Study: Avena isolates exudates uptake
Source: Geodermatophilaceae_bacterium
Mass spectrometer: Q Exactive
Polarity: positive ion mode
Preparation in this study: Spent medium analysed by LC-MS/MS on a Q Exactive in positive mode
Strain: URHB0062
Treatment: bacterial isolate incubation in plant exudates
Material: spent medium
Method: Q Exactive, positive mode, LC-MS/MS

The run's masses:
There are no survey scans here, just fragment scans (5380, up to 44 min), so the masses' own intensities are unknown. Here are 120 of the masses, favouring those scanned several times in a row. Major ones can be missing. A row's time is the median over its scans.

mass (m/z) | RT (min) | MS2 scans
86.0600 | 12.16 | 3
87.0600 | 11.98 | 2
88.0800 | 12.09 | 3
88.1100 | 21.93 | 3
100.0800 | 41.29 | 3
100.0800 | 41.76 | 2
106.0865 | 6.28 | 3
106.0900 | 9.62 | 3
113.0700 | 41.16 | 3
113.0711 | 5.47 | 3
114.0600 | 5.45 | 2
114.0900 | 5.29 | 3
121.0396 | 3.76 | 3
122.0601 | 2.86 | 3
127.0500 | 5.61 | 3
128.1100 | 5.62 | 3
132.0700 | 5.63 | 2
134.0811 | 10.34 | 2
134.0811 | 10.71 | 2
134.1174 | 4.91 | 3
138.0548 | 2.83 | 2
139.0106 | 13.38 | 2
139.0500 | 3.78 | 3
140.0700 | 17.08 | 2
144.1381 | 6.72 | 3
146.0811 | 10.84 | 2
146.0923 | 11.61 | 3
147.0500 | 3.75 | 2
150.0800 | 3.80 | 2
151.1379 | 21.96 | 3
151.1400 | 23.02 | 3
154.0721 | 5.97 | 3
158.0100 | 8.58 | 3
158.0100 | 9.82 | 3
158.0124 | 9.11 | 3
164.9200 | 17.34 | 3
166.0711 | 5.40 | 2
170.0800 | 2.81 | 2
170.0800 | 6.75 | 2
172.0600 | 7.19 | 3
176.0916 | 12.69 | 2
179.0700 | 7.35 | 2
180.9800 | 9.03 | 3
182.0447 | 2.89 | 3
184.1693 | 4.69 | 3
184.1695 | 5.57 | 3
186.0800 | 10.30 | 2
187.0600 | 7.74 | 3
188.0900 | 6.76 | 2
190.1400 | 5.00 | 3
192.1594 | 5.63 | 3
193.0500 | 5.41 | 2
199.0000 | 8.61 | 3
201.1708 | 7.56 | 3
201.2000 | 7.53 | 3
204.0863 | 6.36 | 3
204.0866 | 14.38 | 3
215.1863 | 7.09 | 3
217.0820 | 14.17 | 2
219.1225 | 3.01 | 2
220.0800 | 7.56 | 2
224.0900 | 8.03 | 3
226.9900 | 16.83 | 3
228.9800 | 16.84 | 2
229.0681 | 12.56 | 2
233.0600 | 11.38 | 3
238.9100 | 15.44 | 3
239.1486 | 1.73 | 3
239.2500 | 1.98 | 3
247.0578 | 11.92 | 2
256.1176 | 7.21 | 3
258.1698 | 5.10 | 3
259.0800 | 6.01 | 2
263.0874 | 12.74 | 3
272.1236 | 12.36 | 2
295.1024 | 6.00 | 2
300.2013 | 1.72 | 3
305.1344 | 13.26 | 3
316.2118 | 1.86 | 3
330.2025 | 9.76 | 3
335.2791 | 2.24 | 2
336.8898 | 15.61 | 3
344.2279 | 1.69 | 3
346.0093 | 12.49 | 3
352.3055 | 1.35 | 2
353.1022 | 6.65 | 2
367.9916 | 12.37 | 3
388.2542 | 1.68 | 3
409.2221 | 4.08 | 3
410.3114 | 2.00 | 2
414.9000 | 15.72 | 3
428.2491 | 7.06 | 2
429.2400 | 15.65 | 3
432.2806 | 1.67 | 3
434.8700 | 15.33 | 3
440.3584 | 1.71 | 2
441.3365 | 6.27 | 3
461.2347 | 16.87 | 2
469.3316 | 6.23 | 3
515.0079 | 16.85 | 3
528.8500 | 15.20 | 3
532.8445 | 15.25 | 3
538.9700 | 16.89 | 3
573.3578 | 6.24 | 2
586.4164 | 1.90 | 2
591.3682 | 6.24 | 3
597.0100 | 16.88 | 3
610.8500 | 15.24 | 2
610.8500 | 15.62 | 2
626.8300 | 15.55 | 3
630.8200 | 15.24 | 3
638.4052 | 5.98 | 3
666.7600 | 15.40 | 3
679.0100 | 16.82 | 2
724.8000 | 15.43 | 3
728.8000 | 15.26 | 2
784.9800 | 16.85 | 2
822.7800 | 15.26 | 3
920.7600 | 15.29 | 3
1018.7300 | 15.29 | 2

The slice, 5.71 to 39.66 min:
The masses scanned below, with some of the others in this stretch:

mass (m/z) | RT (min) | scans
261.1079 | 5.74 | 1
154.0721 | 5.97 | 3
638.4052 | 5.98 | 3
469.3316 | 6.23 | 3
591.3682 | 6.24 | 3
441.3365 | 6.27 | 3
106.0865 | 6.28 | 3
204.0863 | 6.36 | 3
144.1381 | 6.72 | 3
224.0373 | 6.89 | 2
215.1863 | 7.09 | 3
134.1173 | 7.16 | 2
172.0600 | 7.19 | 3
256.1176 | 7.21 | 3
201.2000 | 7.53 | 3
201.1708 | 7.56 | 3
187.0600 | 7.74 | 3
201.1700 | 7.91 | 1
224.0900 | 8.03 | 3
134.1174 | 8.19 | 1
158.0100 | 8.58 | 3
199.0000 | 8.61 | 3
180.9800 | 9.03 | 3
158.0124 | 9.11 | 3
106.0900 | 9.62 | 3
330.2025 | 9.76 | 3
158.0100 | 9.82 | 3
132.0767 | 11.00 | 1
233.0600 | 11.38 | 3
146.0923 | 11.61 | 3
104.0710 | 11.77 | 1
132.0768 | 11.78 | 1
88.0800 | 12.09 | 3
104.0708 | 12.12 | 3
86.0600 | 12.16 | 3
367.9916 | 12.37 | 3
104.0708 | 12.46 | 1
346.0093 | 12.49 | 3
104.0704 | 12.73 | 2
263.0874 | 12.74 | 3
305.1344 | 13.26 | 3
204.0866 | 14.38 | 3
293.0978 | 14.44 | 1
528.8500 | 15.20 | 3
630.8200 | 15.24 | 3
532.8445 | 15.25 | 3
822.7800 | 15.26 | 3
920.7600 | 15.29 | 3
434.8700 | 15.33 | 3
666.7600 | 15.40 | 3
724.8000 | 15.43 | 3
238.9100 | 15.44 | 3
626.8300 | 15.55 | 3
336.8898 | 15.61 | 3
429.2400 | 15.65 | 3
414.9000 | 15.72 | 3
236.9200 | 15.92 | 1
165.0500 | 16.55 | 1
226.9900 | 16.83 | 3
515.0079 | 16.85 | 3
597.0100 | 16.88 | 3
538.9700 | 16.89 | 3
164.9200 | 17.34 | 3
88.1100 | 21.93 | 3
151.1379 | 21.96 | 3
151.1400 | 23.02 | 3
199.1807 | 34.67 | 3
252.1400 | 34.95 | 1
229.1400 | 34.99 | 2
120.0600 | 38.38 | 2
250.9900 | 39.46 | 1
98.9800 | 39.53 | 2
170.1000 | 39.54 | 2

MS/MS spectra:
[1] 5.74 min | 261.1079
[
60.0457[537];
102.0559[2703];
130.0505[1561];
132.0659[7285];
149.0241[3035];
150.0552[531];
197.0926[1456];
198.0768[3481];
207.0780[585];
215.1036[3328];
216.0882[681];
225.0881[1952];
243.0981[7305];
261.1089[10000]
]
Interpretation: Fragments with one fitting formula: 132.0659 C5H10NO3+, 130.0505 C5H8NO3+, 102.0559 C4H8NO2+.

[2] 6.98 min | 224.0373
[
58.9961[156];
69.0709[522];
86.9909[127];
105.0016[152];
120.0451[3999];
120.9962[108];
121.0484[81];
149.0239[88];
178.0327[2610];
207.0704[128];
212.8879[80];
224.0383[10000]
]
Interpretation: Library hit: Dihydroaeruginoic acid; C10H9NO3S; [M+H]+; O=C(O)C1CSC(c2ccccc2O)=N1.
Annotated peaks:
58.9961 = C2H3S+
86.9909 = C3H3OS+
105.0016 = C3H5O2S+
120.0451 = C7H6NO+
178.0327 = C9H8NOS+ loss of CH2O2
224.0383 = C10H10NO3S+ (precursor)

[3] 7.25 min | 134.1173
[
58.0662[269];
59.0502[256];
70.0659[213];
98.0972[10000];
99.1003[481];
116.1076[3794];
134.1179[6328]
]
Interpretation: Level 2: Diisopropanolamine | C6H15NO2 | [M+H]+ | N(CC(C)O)CC(C)O.
Annotated peaks:
58.0662 = C3H8N+ loss of C3H8O2
59.0502 = C3H7O+ loss of C3H9NO
70.0659 = C4H8N+
98.0972 = C6H12N+ loss of 2 H2O
116.1076 = C6H14NO+ loss of H2O
134.1179 = C6H16NO2+ (precursor)

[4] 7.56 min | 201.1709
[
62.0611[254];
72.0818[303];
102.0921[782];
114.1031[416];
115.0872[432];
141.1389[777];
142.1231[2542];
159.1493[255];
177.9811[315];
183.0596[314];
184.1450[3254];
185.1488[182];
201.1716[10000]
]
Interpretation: C9H20N4O, [M+H]+, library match (level 2). SMILES CCCC(=O)NCCCCN=C(N)N.
Annotated peaks:
72.0818 = C4H10N+
114.1031 = C5H12N3+ loss of C4H9NO
115.0872 = C5H11N2O+ loss of C4H10N2
141.1389 = C8H17N2+ loss of CH4N2O
142.1231 = C8H16NO+ loss of CH5N3
159.1493 = C8H19N2O+ loss of CH2N2
184.1450 = C9H18N3O+ loss of NH3
201.1716 = C9H21N4O+ (precursor)

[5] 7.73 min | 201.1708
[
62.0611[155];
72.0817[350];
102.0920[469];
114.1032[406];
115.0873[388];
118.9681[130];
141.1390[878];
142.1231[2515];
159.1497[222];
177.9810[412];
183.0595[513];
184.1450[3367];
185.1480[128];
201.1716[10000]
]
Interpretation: Level 2: C9H20N4O | [M+H]+ | CCCC(=O)NCCCCN=C(N)N.
Annotated peaks:
72.0817 = C4H10N+
114.1032 = C5H12N3+ loss of C4H9NO
115.0873 = C5H11N2O+ loss of C4H10N2
141.1390 = C8H17N2+ loss of CH4N2O
142.1231 = C8H16NO+ loss of CH5N3
159.1497 = C8H19N2O+ loss of CH2N2
184.1450 = C9H18N3O+ loss of NH3
201.1716 = C9H21N4O+ (precursor)

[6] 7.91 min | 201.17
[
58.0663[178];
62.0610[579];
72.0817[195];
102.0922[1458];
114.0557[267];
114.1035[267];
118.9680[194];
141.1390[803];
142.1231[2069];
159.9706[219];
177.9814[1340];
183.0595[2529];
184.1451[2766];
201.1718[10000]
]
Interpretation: Fragments with one fitting formula: 142.1231 C8H16NO+, 141.1390 C8H17N2+, 102.0922 C5H12NO+, 72.0817 C4H10N+, 62.0610 C2H8NO+.

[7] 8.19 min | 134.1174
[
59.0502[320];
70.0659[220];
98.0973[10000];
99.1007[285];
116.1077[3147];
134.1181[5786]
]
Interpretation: Putatively Diisopropanolamine (C6H15NO2, [M+H]+): CC(O)CNCC(C)O.
Annotated peaks:
59.0502 = C3H7O+ loss of C3H9NO
70.0659 = C4H8N+
98.0973 = C6H12N+ loss of 2 H2O
116.1077 = C6H14NO+ loss of H2O
134.1181 = C6H16NO2+ (precursor)

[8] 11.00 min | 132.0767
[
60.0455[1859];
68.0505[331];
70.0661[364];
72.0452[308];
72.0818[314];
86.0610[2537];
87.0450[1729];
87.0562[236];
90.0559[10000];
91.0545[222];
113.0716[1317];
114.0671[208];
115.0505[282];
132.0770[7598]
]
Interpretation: Formula C4H9N3O2, ion [M+H]+. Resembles Creatine (OC(=O)CN(C)C(=N)N) but not peak for peak; possibly an isomer.
Annotated peaks:
87.0562 = C3H7N2O+ loss of CH3NO
90.0559 = C3H8NO2+ loss of CH2N2
114.0671 = C4H8N3O+ loss of H2O
115.0505 = C4H7N2O2+ loss of NH3
132.0770 = C4H10N3O2+ (precursor)

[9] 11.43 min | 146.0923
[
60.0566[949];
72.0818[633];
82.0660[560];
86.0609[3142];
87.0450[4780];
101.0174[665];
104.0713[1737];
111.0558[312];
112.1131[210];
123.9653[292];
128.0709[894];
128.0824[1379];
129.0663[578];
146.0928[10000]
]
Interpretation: Level 2: 4-guanidinobutanoic acid | C5H11N3O2 | [M+H]+ | NC(N)=NCCCC(=O)O.
Annotated peaks:
86.0609 = C4H8NO+ loss of CH4N2O
87.0450 = C4H7O2+ loss of CH5N3
104.0713 = C4H10NO2+ loss of CH2N2
111.0558 = C5H7N2O+ loss of H2O + NH3
128.0824 = C5H10N3O+ loss of H2O
129.0663 = C5H9N2O2+ loss of NH3
146.0928 = C5H12N3O2+ (precursor)

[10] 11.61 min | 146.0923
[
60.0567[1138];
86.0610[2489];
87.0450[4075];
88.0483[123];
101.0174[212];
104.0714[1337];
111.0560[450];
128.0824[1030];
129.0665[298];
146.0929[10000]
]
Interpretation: C5H11N3O2, seen as [M+H]+. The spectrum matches 4-guanidinobutanoic acid, NC(N)=NCCCC(=O)O (MSI level 2).
Annotated peaks:
86.0610 = C4H8NO+ loss of CH4N2O
87.0450 = C4H7O2+ loss of CH5N3
104.0714 = C4H10NO2+ loss of CH2N2
111.0560 = C5H7N2O+ loss of H2O + NH3
128.0824 = C5H10N3O+ loss of H2O
129.0665 = C5H9N2O2+ loss of NH3
146.0929 = C5H12N3O2+ (precursor)

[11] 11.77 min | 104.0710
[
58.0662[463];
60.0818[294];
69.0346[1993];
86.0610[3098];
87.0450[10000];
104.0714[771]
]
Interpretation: Level 2: gamma-Aminobutyric acid | C4H9NO2 | [M+H]+ | NCCCC(=O)O Could also be 3-aminoisobutanoic acid (CC(CN)C(=O)O).
Annotated peaks:
60.0818 = C3H10N+ loss of CO2
69.0346 = C4H5O+ loss of H2O + NH3
86.0610 = C4H8NO+ loss of H2O
87.0450 = C4H7O2+ loss of NH3
104.0714 = C4H10NO2+ (precursor)

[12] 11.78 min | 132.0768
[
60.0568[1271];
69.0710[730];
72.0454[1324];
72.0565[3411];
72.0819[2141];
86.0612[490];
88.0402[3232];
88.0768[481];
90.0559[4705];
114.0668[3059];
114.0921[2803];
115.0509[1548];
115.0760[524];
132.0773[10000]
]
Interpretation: Level 3: C4H9N3O2 | [M+H]+ | 3-Guanidinopropionic acid or isomer | N=C(N)NCCC(=O)O.
Annotated peaks:
72.0454 = C3H6NO+ loss of CH4N2O
90.0559 = C3H8NO2+ loss of CH2N2
114.0668 = C4H8N3O+ loss of H2O
115.0509 = C4H7N2O2+ loss of NH3
132.0773 = C4H10N3O2+ (precursor)

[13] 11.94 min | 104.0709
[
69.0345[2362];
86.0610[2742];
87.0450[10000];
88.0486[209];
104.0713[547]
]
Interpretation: Neutral formula C4H9NO2 ([M+H]+); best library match gamma-Aminobutyric acid, SMILES NCCCC(=O)O. Ambiguous: 3-aminoisobutanoic acid (CC(CN)C(=O)O) fits too.
Annotated peaks:
69.0345 = C4H5O+ loss of H2O + NH3
86.0610 = C4H8NO+ loss of H2O
87.0450 = C4H7O2+ loss of NH3
104.0713 = C4H10NO2+ (precursor)

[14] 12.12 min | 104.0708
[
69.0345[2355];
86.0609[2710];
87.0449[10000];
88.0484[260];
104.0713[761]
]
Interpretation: C4H9NO2, seen as [M+H]+. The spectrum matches gamma-Aminobutyric acid, NCCCC(=O)O (MSI level 2). Alternative with the same formula: 3-aminoisobutanoic acid (CC(CN)C(=O)O).
Annotated peaks:
69.0345 = C4H5O+ loss of H2O + NH3
86.0609 = C4H8NO+ loss of H2O
87.0449 = C4H7O2+ loss of NH3
104.0713 = C4H10NO2+ (precursor)

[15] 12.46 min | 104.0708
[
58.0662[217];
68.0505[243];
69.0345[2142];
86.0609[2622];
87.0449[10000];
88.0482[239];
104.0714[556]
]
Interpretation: [M+H]+, C4H9NO2, NCCCC(=O)O, gamma-Aminobutyric acid [level 2] The isomer 3-aminoisobutanoic acid (CC(CN)C(=O)O) fits about as well.
Annotated peaks:
68.0505 = C4H6N+ loss of 2 H2O
69.0345 = C4H5O+ loss of H2O + NH3
86.0609 = C4H8NO+ loss of H2O
87.0449 = C4H7O2+ loss of NH3
104.0714 = C4H10NO2+ (precursor)

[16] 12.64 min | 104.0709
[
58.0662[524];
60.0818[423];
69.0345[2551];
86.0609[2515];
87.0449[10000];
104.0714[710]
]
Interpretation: [M+H]+ of gamma-Aminobutyric acid (C4H9NO2); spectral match. NCCCC(=O)O The isomer 3-aminoisobutanoic acid (CC(CN)C(=O)O) fits about as well.
Annotated peaks:
60.0818 = C3H10N+ loss of CO2
69.0345 = C4H5O+ loss of H2O + NH3
86.0609 = C4H8NO+ loss of H2O
87.0449 = C4H7O2+ loss of NH3
104.0714 = C4H10NO2+ (precursor)

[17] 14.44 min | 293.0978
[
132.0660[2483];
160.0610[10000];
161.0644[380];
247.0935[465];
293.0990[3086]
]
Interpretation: Putatively EDTA (C10H16N2O8, [M+H]+): O=C(O)CN(CCN(CC(=O)O)CC(=O)O)CC(=O)O Regioisomers cannot be ruled out by MS2.
Annotated peaks:
132.0660 = C5H10NO3+
160.0610 = C6H10NO4+
247.0935 = C9H15N2O6+ loss of CH2O2
293.0990 = C10H17N2O8+ (precursor)

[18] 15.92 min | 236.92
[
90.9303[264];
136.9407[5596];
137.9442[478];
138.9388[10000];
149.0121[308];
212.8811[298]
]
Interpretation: Likely inorganic or metal-containing ion.

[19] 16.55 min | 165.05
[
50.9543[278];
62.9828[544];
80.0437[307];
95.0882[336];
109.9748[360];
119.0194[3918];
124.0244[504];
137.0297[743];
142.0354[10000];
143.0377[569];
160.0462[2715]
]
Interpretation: Probably not a sample metabolite as such: magnesium adduct ion, MgC6H9N2O2+.

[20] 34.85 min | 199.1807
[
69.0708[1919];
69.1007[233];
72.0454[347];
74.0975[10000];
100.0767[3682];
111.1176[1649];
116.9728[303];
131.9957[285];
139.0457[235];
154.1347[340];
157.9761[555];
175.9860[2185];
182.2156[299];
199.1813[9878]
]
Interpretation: Fragments with one fitting formula: 111.1176 C8H15+, 100.0767 C5H10NO+, 74.0975 C4H12N+, 69.0708 C5H9+.

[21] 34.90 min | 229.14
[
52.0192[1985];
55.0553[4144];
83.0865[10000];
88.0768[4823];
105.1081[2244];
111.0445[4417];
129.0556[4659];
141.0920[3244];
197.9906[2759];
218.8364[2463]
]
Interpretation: Fragments with one fitting formula: 88.0768 C4H10NO+.

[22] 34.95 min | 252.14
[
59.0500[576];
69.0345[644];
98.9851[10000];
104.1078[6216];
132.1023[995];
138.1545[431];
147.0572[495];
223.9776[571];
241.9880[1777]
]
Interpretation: Fragments with one fitting formula: 132.1023 C6H14NO2+, 104.1078 C5H14NO+, 69.0345 C4H5O+, 59.0500 C3H7O+.

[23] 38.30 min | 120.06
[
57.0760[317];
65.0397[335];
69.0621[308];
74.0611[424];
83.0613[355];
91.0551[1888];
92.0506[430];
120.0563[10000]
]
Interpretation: Not annotated.

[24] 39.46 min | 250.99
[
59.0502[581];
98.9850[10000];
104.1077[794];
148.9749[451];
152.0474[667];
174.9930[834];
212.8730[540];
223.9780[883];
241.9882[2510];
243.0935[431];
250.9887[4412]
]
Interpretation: Likely inorganic or metal-containing ion.

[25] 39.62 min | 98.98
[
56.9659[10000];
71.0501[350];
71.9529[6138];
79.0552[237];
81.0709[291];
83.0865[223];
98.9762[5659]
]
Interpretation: Likely inorganic or metal-containing ion.

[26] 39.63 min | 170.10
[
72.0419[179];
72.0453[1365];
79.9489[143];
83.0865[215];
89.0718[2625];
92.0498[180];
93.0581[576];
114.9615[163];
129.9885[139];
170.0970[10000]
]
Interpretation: Fragments with one fitting formula: 83.0865 C6H11+.

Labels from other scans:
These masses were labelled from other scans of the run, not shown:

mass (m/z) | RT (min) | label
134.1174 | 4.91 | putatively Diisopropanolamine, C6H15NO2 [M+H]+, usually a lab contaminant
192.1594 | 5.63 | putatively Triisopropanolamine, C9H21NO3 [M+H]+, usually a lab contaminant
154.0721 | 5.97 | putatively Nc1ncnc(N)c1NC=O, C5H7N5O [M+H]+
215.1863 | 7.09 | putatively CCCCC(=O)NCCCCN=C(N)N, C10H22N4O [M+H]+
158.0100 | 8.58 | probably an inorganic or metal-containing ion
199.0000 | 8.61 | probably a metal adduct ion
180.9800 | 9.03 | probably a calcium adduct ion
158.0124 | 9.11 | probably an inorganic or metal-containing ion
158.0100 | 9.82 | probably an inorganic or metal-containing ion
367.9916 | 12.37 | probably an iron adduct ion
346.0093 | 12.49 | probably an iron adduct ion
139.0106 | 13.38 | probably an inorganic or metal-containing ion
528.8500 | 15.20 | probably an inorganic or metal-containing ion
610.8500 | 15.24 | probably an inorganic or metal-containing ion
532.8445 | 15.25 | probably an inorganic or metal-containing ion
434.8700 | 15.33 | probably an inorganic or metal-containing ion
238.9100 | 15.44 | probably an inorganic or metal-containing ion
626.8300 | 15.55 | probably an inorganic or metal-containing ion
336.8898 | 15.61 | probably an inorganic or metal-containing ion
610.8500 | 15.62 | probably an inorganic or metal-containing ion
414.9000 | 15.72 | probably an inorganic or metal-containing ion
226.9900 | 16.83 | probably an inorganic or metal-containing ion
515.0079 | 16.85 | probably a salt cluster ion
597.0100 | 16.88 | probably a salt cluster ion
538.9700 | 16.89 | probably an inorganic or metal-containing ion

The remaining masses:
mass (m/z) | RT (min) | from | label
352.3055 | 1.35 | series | likely an ethoxylated polymer, one of a series 44.026 Da apart in neutral mass
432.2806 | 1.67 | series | likely an ethoxylated polymer, one of a series 44.026 Da apart in neutral mass
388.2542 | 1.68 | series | likely an ethoxylated polymer, one of a series 44.026 Da apart in neutral mass
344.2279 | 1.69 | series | likely an ethoxylated polymer, one of a series 44.026 Da apart in neutral mass
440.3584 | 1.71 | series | likely an ethoxylated polymer, one of a series 44.026 Da apart in neutral mass
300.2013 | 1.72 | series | likely an ethoxylated polymer, one of a series 44.026 Da apart in neutral mass
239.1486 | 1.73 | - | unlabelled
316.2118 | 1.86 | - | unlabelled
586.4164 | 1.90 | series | likely an ethoxylated polymer, one of a series 44.026 Da apart in neutral mass
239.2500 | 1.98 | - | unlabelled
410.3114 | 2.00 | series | likely an ethoxylated polymer, one of a series 44.026 Da apart in neutral mass
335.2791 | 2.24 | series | likely an ethoxylated polymer, one of a series 44.026 Da apart in neutral mass
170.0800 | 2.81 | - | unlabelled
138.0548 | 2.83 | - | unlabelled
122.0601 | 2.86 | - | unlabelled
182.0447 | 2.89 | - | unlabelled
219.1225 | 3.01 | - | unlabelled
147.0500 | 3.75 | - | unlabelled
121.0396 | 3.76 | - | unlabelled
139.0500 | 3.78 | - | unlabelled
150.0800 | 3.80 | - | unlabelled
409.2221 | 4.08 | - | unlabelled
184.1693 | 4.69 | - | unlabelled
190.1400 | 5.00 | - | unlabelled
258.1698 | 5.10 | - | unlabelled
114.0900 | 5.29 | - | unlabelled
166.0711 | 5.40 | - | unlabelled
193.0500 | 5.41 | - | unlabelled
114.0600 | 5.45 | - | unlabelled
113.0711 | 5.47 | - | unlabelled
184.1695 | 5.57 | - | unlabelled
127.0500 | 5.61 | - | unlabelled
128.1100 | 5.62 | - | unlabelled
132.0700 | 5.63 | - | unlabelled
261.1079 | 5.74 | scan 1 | unlabelled
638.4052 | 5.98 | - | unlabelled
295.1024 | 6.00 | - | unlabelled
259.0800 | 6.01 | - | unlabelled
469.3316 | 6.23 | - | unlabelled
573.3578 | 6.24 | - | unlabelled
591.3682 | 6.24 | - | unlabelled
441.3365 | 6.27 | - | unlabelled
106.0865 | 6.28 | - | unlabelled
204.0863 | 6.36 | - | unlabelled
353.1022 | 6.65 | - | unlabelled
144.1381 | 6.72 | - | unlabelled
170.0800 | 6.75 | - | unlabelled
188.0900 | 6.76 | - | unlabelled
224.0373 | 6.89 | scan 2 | putatively Dihydroaeruginoic acid, C10H9NO3S [M+H]+
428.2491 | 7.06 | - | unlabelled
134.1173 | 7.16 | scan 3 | putatively Diisopropanolamine, C6H15NO2 [M+H]+, usually a lab contaminant
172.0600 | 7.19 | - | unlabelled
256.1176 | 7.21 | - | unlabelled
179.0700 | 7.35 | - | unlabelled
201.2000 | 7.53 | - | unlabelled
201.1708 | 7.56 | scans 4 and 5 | putatively CCCC(=O)NCCCCN=C(N)N, C9H20N4O [M+H]+
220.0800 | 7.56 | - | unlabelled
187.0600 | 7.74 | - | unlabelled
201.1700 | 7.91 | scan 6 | unlabelled
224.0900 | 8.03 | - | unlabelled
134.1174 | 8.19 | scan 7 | putatively Diisopropanolamine, C6H15NO2 [M+H]+, usually a lab contaminant
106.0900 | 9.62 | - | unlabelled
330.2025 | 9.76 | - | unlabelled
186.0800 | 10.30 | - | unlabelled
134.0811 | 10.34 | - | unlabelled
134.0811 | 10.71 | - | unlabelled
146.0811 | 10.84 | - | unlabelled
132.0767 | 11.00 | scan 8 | tentatively Creatine or an isomer, C4H9N3O2 [M+H]+
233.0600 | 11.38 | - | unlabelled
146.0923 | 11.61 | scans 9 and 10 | putatively 4-guanidinobutanoic acid, C5H11N3O2 [M+H]+
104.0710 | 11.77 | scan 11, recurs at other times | putatively gamma-Aminobutyric acid or an isomer, C4H9NO2 [M+H]+ (perhaps background, or a peak's tail)
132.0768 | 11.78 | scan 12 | tentatively 3-Guanidinopropionic acid or an isomer, C4H9N3O2 [M+H]+
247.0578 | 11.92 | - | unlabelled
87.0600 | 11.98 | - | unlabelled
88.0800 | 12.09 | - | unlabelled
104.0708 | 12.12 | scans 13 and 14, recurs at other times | putatively gamma-Aminobutyric acid or an isomer, C4H9NO2 [M+H]+ (perhaps background, or a peak's tail)
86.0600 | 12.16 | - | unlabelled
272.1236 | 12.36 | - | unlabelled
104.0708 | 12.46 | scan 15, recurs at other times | putatively gamma-Aminobutyric acid or an isomer, C4H9NO2 [M+H]+ (perhaps background, or a peak's tail)
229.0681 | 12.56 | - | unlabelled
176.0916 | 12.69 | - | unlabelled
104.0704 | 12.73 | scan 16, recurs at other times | putatively gamma-Aminobutyric acid or an isomer, C4H9NO2 [M+H]+ (perhaps background, or a peak's tail)
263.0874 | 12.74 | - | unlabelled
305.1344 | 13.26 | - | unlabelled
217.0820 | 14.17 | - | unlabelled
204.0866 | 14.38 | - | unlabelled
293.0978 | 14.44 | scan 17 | putatively EDTA, C10H16N2O8 [M+H]+, usually a lab contaminant
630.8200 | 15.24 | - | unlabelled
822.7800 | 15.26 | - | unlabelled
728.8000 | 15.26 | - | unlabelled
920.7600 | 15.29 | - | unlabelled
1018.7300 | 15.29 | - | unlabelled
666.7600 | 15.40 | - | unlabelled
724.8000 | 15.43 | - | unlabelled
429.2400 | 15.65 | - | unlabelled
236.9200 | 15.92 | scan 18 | probably an inorganic or metal-containing ion
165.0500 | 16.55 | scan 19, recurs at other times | probably a magnesium adduct ion (perhaps background, or a peak's tail)
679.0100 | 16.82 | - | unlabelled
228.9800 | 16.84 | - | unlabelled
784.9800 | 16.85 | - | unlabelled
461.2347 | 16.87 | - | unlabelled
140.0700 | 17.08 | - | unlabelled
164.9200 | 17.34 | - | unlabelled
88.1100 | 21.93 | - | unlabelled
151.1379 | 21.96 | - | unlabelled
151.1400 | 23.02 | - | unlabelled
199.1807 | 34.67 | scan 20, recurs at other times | unlabelled (perhaps background, or a peak's tail)
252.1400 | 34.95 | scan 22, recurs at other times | unlabelled (perhaps background, or a peak's tail)
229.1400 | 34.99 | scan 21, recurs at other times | unlabelled (perhaps background, or a peak's tail)
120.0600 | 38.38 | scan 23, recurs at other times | unlabelled (perhaps background, or a peak's tail)
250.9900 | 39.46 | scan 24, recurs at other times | probably an inorganic or metal-containing ion (perhaps background, or a peak's tail)
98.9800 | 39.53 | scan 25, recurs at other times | probably an inorganic or metal-containing ion (perhaps background, or a peak's tail)
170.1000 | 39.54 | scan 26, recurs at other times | unlabelled (perhaps background, or a peak's tail)
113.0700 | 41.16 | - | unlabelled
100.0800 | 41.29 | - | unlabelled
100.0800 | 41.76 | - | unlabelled